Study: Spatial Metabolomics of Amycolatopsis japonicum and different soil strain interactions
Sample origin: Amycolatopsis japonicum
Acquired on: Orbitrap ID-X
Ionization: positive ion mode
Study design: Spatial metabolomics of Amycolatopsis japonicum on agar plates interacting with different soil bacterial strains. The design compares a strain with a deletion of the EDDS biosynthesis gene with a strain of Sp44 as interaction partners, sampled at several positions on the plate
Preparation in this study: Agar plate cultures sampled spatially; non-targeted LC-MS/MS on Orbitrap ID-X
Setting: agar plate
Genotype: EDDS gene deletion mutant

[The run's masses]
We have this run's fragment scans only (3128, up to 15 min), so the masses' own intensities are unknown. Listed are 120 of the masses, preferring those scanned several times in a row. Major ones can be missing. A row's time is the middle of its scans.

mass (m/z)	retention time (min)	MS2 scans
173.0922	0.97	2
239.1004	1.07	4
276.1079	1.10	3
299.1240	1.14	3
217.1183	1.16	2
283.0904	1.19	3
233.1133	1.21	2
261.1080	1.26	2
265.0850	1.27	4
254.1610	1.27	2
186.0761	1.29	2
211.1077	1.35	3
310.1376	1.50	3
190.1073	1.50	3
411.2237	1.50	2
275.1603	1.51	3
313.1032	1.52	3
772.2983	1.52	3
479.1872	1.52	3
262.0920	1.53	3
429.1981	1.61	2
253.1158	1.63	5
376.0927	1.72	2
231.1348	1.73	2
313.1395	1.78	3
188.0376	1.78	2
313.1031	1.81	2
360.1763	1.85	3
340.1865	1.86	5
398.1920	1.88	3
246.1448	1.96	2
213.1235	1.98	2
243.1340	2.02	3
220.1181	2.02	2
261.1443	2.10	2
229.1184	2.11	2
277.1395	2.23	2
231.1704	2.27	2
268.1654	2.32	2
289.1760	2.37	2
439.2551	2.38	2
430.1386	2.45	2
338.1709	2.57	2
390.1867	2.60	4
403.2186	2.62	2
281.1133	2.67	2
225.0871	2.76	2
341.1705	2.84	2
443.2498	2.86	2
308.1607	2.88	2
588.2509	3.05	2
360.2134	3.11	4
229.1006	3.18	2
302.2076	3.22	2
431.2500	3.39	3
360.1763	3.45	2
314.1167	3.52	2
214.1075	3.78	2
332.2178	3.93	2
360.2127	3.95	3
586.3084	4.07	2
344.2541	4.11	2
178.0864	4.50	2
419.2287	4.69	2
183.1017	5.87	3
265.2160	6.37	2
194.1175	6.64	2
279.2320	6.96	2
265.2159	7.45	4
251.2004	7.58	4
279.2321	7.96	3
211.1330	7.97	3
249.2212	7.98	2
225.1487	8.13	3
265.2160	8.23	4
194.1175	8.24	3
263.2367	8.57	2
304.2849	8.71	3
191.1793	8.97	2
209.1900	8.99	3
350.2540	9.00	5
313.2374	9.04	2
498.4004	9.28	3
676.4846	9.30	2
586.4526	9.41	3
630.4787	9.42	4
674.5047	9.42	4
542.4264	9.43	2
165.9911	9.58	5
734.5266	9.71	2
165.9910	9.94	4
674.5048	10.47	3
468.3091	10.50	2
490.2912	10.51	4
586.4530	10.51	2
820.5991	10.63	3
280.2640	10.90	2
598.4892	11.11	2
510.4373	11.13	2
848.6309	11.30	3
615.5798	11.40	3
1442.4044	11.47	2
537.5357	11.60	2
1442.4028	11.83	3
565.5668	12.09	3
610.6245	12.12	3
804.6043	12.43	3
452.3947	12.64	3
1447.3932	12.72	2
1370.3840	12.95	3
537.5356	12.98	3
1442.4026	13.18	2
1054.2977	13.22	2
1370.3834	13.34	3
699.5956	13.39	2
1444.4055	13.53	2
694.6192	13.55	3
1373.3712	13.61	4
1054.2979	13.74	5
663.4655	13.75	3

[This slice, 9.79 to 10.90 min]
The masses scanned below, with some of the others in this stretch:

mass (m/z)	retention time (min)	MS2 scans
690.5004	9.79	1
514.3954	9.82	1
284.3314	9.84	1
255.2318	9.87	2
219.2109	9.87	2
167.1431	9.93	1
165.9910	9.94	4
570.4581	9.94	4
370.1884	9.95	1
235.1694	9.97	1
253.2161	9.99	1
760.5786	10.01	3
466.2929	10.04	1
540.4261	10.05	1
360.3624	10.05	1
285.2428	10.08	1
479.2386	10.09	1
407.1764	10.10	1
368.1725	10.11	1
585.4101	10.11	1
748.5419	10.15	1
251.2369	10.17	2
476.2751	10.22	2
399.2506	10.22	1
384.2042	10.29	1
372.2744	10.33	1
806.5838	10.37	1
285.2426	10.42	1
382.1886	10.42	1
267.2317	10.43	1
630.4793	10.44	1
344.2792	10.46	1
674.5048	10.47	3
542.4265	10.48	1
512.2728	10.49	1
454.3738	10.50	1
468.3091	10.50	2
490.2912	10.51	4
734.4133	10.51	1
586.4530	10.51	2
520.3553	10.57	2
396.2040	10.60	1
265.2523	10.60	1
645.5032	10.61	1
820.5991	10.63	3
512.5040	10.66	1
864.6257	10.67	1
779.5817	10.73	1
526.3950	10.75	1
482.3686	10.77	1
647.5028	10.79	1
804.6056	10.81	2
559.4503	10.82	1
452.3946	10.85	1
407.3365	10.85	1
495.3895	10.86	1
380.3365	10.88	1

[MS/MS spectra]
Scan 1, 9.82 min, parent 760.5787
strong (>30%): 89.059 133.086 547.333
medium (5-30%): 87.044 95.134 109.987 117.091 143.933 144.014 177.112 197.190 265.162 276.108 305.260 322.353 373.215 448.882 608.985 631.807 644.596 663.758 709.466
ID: C38H82NO13+; most likely C38H78O13 as [M+NH4]+. No structure assigned. (p = 0.76). Class: Organooxygen compounds.
Peak assignments: 547.333 C24H51O13+; 276.108 C11H18NO7+; 197.190 C13H25O+; 177.112 C8H17O4+; 133.086 C6H13O3+; 117.091 C6H13O2+; 89.059 C4H9O2+; 87.044 C4H7O2+
Ranked candidates for C38H78O13 [M+NH4]+: 0.36 CCCCCCCCCCCCCCOCCOCCOCCOCCOCCOCCOCCOCCOCCOCCOCCOCCO; 0.03 CCCCCCCCCCCCC(C)OCCOCCOCCOCCOCCOCCOCCOCCOCCOCCOCCOCCO (in silico); 0.61 none of these

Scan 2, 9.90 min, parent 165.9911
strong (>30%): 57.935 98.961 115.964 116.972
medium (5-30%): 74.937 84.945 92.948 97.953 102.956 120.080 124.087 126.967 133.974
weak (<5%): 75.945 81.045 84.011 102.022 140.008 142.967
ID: Likely inorganic or metal-containing ion. (p = 0.80)

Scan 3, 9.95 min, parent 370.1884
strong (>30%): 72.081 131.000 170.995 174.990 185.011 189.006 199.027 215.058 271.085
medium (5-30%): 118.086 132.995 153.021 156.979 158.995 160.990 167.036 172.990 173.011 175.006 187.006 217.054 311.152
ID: Likely metal adduct ion. (p = 0.63)

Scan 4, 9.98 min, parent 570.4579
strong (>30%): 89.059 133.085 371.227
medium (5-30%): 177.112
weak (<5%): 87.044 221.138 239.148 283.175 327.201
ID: C29H64NO9+; most likely C29H60O9 as [M+NH4]+. No structure assigned. (p = 0.96).
Peak assignments: 371.227 C16H35O9+; 327.201 C14H31O8+; 283.175 C12H27O7+; 177.112 C8H17O4+; 133.085 C6H13O3+; 89.059 C4H9O2+; 87.044 C4H7O2+
Ranked candidates for C29H60O9 [M+NH4]+: 0.26 CCCCCCCCCCCC(C)OCCOCCOCCOCCOCCOCCOCCOCCO; 0.14 CCCCCCCCCCCCCOCCOCCOCCOCCOCCOCCOCCOCCO; 0.04 CCCCCCCCCCC(CC)OCCOCCOCCOCCOCCOCCOCCOCCO (in silico); 0.03 CCCCCCC(CCCCCC)OCCOCCOCCOCCOCCOCCOCCOCCO (in silico); 0.53 none of these

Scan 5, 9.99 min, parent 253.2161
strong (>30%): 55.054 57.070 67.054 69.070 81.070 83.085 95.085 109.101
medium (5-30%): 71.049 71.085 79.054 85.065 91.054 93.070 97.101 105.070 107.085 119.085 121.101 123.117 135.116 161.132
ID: Ion formula C16H29O2+; adduct and structure open. (p = 1.00).
Peak assignments: 135.116 C10H15+; 123.117 C9H15+; 121.101 C9H13+; 119.085 C9H11+; 109.101 C8H13+; 107.085 C8H11+; 105.070 C8H9+; 97.101 C7H13+; 95.085 C7H11+; 93.070 C7H9+; 91.054 C7H7+; 85.065 C5H9O+; 83.085 C6H11+; 81.070 C6H9+; 79.054 C6H7+; 71.085 C5H11+; 71.049 C4H7O+; 69.070 C5H9+; 67.054 C5H7+; 57.070 C4H9+; 55.054 C4H7+

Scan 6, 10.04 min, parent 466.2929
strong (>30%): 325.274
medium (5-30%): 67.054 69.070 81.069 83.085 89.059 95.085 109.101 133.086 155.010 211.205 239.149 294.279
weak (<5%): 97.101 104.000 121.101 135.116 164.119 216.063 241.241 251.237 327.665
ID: Fragments are those of a lysophosphatidylethanolamine. Mass fits LPE 17:1, C22H44NO7P, as [M+H]+.
Peak assignments: 325.274 C20H37O3+; 294.279 C19H36NO+; 251.237 C17H31O+; 211.205 C14H27O+; 155.010 C3H8O5P+; 133.086 C6H13O3+; 109.101 C8H13+; 95.085 C7H11+; 89.059 C4H9O2+; 83.085 C6H11+; 81.069 C6H9+; 69.070 C5H9+; 67.054 C5H7+

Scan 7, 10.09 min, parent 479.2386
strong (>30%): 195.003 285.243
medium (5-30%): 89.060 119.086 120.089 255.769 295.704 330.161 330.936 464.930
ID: A weak lead: LPG 14:0, C20H41O9P, [M+Na]+. (p = 0.57).
Peak assignments: 285.243 C17H33O3+; 195.003 C3H9NaO6P+; 119.086 C9H11+; 89.060 C4H9O2+

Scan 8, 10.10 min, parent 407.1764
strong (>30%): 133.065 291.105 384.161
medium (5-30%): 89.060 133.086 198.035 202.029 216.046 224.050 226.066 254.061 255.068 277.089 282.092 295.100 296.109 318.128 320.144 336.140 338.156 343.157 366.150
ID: By mass alone: 133.086 C6H13O3+, 89.060 C4H9O2+. Often a marker: 89.060 (polyethylene glycol unit); isomers are possible. Formula: undetermined. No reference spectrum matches.

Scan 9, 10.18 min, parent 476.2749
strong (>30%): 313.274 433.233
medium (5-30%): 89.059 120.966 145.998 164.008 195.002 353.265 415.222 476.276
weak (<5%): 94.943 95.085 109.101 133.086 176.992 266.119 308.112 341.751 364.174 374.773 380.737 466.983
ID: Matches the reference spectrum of LPE 16:0: C21H44NO7P, ion [M+Na]+. The spectrum gives chain length, not branching or attachment site.
Peak assignments: 476.276 C21H44NNaO7P+ precursor; 433.233 C19H39NaO7P+ loss of C2H5N; 415.222 C19H37NaO6P+ loss of C2H7NO; 353.265 C19H38NaO4+; 313.274 C19H37O3+; 195.002 C3H9NaO6P+; 176.992 C3H7NaO5P+; 164.008 C2H8NNaO4P+; 145.998 C2H6NNaO3P+

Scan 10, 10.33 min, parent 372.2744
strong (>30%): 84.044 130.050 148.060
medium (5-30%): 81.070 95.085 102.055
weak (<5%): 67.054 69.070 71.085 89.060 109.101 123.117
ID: C20H38NO5+; most likely C20H37NO5 as [M+H]+. No structure assigned. (p = 1.00).
Peak assignments: 148.060 C5H10NO4+; 130.050 C5H8NO3+; 102.055 C4H8NO2+; 95.085 C7H11+; 84.044 C4H6NO+; 81.070 C6H9+; 69.070 C5H9+
Ranked candidates for C20H37NO5 [M+H]+: 0.10 2-(pentadecanoylamino)pentanedioic acid, CCCCCCCCCCCCCCC(=O)NC(CCC(=O)O)C(=O)O (in silico); 0.90 none of these

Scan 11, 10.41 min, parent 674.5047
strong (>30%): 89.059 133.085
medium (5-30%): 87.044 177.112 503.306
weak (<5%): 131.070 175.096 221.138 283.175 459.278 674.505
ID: C33H72NO12+; most likely C33H68O12 as [M+NH4]+. No structure assigned. (p = 0.95).
Peak assignments: 674.505 C33H72NO12+ precursor; 503.306 C22H47O12+; 177.112 C8H17O4+; 133.085 C6H13O3+; 89.059 C4H9O2+; 87.044 C4H7O2+
Ranked candidates for C33H68O12 [M+NH4]+: 0.26 CCCCCCCCCCCOCCOCCOCCOCCOCCOCCOCCOCCOCCOCCOCCO; 0.04 CCCCCCCCCC(C)OCCOCCOCCOCCOCCOCCOCCOCCOCCOCCOCCO (in silico); 0.70 none of these

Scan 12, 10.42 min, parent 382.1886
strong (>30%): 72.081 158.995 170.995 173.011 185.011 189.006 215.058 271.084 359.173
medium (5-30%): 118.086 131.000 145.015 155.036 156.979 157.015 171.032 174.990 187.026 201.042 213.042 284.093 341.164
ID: By mass alone: 118.086 C5H12NO2+, 72.081 C4H10N+. Formula candidates: C16H32NO7S+ 0.11. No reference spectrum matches.

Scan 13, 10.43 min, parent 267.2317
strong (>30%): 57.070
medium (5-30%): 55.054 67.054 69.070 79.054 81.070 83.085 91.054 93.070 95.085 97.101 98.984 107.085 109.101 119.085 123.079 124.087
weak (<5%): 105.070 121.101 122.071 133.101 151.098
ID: Ion formula C17H31O2+; adduct and structure open. (p = 1.00).
Peak assignments: 119.085 C9H11+; 109.101 C8H13+; 107.085 C8H11+; 97.101 C7H13+; 95.085 C7H11+; 93.070 C7H9+; 91.054 C7H7+; 83.085 C6H11+; 81.070 C6H9+; 79.054 C6H7+; 69.070 C5H9+; 67.054 C5H7+; 57.070 C4H9+; 55.054 C4H7+
Ranked candidates for C17H32O3 [M+H-H2O]+: 0.13 10-oxoheptadecanoic acid, CCCCCCCC(=O)CCCCCCCCC(=O)O (in silico); 0.04 13-oxoheptadecanoic acid, CCCCC(=O)CCCCCCCCCCCC(=O)O; 0.83 none of these

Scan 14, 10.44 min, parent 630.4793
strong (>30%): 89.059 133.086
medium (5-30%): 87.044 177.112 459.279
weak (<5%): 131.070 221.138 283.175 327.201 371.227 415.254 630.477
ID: C31H68NO11+; most likely C31H64O11 as [M+NH4]+. No structure assigned. (p = 0.99).
Peak assignments: 630.477 C31H68NO11+ precursor; 459.279 C20H43O11+; 177.112 C8H17O4+; 133.086 C6H13O3+; 89.059 C4H9O2+; 87.044 C4H7O2+
Ranked candidates for C31H64O11 [M+NH4]+: 0.13 CCCCCCCCCCCOCCOCCOCCOCCOCCOCCOCCOCCOCCOCCO; 0.03 CCCCCCCCCC(C)OCCOCCOCCOCCOCCOCCOCCOCCOCCOCCO (in silico); 0.84 none of these

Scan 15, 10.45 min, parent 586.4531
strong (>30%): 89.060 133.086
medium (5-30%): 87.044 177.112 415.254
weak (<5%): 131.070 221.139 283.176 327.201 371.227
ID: C29H64NO10+; most likely C29H60O10 as [M+NH4]+. No structure assigned. (p = 0.97).
Peak assignments: 415.254 C18H39O10+; 371.227 C16H35O9+; 177.112 C8H17O4+; 133.086 C6H13O3+; 89.060 C4H9O2+; 87.044 C4H7O2+
Ranked candidates for C29H60O10 [M+NH4]+: 0.17 CCCCCCCCCCCOCCOCCOCCOCCOCCOCCOCCOCCOCCO; 0.05 CCCCCCCCCC(C)OCCOCCOCCOCCOCCOCCOCCOCCOCCO (in silico); 0.78 none of these

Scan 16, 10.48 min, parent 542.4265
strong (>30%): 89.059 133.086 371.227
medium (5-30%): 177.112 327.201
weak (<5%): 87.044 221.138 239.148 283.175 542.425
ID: C27H60NO9+; most likely C27H56O9 as [M+NH4]+. No structure assigned. (p = 0.99).
Peak assignments: 542.425 C27H60NO9+ precursor; 371.227 C16H35O9+; 327.201 C14H31O8+; 283.175 C12H27O7+; 177.112 C8H17O4+; 133.086 C6H13O3+; 89.059 C4H9O2+; 87.044 C4H7O2+
Ranked candidates for C27H56O9 [M+NH4]+: 0.18 CCCCCCCCCCCOCCOCCOCCOCCOCCOCCOCCOCCO; 0.10 CCCCCCCCCC(C)OCCOCCOCCOCCOCCOCCOCCOCCO (in silico); 0.04 CCCCCCCCC(CC)OCCOCCOCCOCCOCCOCCOCCOCCO (in silico); 0.68 none of these

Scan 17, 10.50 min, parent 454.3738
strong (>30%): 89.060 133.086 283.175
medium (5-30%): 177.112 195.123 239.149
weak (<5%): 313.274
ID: C23H52NO7+; most likely C23H48O7 as [M+NH4]+. No structure assigned. (p = 0.98). Class: Organooxygen compounds.
Peak assignments: 283.175 C12H27O7+; 239.149 C10H23O6+; 195.123 C8H19O5+; 177.112 C8H17O4+; 133.086 C6H13O3+; 89.060 C4H9O2+
Ranked candidates for C23H48O7 [M+NH4]+: 0.13 CCCCCCCCCCCOCCOCCOCCOCCOCCOCCO; 0.11 CCCCCCCCCC(C)OCCOCCOCCOCCOCCOCCO (in silico); 0.03 CCCCCCC(CCCC)OCCOCCOCCOCCOCCOCCO; 0.03 CCCCCCCCC(CC)OCCOCCOCCOCCOCCOCCO (in silico); 0.70 none of these

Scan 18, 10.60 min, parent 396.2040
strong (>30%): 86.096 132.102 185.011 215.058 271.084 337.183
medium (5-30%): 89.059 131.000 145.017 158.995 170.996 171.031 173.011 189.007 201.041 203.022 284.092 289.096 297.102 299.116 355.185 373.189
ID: By mass alone: 132.102 C6H14NO2+, 89.059 C4H9O2+, 86.096 C5H12N+. Often a marker: 86.096 (leucine or isoleucine immonium); isomers are possible. Formula: undetermined. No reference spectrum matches.

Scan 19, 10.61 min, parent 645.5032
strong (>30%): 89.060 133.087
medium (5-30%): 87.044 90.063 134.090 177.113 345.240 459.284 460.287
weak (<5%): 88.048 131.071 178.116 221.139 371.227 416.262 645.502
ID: By mass alone: 89.060 C4H9O2+, 87.044 C4H7O2+. Often a marker: 89.060 (polyethylene glycol unit); isomers are possible. Formula: undetermined. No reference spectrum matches.

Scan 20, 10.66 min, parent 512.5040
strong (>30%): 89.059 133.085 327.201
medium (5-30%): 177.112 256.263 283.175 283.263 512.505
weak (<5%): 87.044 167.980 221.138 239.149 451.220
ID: C32H66NO3+; most likely C32H65NO3 as [M+H]+. No structure assigned. This scan alone may not settle the call. (p = 0.87).
Peak assignments: 512.505 C32H66NO3+ precursor; 283.263 C18H35O2+; 256.263 C16H34NO+; 87.044 C4H7O2+

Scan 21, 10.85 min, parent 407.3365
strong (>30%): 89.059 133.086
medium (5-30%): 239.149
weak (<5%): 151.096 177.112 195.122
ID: Level 2: Laureth-5 | C22H46O6 | [M+H]+ | CCCCCCCCCCCCOCCOCCOCCOCCOCCO The spectrum does not place double bonds or branches.
Peak assignments: 239.149 C10H23O6+; 195.122 C8H19O5+; 151.096 C6H15O4+

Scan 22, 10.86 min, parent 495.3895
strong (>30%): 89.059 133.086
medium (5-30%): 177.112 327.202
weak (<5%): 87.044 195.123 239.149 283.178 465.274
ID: C26H55O8+; most likely C26H54O8 as [M+H]+. No structure assigned. (p = 0.98). Class: Organooxygen compounds.
Peak assignments: 177.112 C8H17O4+; 133.086 C6H13O3+; 89.059 C4H9O2+
Ranked candidates for C26H54O8 [M+H]+: 0.45 Dodecylheptaglycol, CCCCCCCCCCCCOCCOCCOCCOCCOCCOCCOCCO; 0.04 CCCCCCCC(CCCC)OCCOCCOCCOCCOCCOCCOCCO; 0.03 CCCCCCCCCCC(C)OCCOCCOCCOCCOCCOCCOCCO (in silico); 0.48 none of these

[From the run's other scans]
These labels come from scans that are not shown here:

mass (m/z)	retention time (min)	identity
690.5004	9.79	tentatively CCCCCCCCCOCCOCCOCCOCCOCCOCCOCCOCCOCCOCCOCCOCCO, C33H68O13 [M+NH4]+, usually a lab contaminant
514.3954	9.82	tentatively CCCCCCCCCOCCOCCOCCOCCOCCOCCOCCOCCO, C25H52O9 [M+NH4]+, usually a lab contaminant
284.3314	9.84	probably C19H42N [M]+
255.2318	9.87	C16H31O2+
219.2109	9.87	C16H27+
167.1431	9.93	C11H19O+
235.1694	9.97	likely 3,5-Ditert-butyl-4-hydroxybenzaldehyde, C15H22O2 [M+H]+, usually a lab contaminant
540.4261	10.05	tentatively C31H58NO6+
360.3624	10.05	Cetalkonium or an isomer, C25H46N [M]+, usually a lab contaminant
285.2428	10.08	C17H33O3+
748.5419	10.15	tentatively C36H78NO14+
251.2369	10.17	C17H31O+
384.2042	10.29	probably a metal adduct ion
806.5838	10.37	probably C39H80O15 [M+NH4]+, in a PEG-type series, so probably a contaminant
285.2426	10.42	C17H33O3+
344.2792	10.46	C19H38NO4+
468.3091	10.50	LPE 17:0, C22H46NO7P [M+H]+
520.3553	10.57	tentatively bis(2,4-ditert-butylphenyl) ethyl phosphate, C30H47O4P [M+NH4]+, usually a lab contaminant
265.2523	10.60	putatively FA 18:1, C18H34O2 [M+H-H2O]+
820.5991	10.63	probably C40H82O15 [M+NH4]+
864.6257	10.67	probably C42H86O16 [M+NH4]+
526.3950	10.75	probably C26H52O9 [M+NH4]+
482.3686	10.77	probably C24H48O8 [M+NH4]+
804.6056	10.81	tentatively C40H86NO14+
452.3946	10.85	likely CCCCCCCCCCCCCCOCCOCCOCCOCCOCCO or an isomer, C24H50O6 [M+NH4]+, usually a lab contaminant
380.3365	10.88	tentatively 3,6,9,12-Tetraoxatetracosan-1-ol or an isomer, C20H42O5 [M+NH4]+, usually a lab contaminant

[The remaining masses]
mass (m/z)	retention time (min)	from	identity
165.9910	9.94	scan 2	probably an inorganic or metal-containing ion
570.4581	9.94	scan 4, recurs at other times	probably C29H60O9 [M+NH4]+ (perhaps background, or a peak's tail)
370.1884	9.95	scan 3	probably a metal adduct ion
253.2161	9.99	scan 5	C16H29O2+
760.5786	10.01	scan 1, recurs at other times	probably C38H78O13 [M+NH4]+ (perhaps background, or a peak's tail)
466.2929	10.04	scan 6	LPE 17:1, C22H44NO7P [M+H]+
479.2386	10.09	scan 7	tentatively LPG 14:0, C20H41O9P [M+Na]+
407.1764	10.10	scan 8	unassigned
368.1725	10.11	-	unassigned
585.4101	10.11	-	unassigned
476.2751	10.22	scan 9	putatively LPE 16:0, C21H44NO7P [M+Na]+
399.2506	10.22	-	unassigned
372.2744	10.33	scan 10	probably C20H37NO5 [M+H]+
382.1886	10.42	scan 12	unassigned
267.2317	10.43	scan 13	C17H31O2+
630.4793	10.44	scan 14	probably C31H64O11 [M+NH4]+, in a PEG-type series, so probably a contaminant
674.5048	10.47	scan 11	probably C33H68O12 [M+NH4]+, in a PEG-type series, so probably a contaminant
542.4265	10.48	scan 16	probably C27H56O9 [M+NH4]+, in a PEG-type series, so probably a contaminant
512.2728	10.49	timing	probably [M+2Na-H]+ of the molecule that gives 468.3091 (LPE 17:0)
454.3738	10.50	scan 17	probably C23H48O7 [M+NH4]+, in a PEG-type series, so probably a contaminant
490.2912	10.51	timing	probably [M+Na]+ of the molecule that gives 468.3091 (LPE 17:0)
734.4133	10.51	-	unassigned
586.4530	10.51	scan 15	probably C29H60O10 [M+NH4]+, in a PEG-type series, so probably a contaminant
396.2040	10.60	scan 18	unassigned
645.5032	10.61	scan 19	unassigned
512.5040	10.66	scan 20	probably C32H65NO3 [M+H]+
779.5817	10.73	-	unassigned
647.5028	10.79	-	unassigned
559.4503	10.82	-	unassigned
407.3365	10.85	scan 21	putatively Laureth-5 or an isomer, C22H46O6 [M+H]+, usually a lab contaminant
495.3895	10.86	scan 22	probably C26H54O8 [M+H]+

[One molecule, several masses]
- At 10.50 min, 3 masses probably come from one molecule, LPE 17:0 (C22H46NO7P): 468.3091 [M+H]+, 490.2912 [M+Na]+ and 512.2728 [M+2Na-H]+.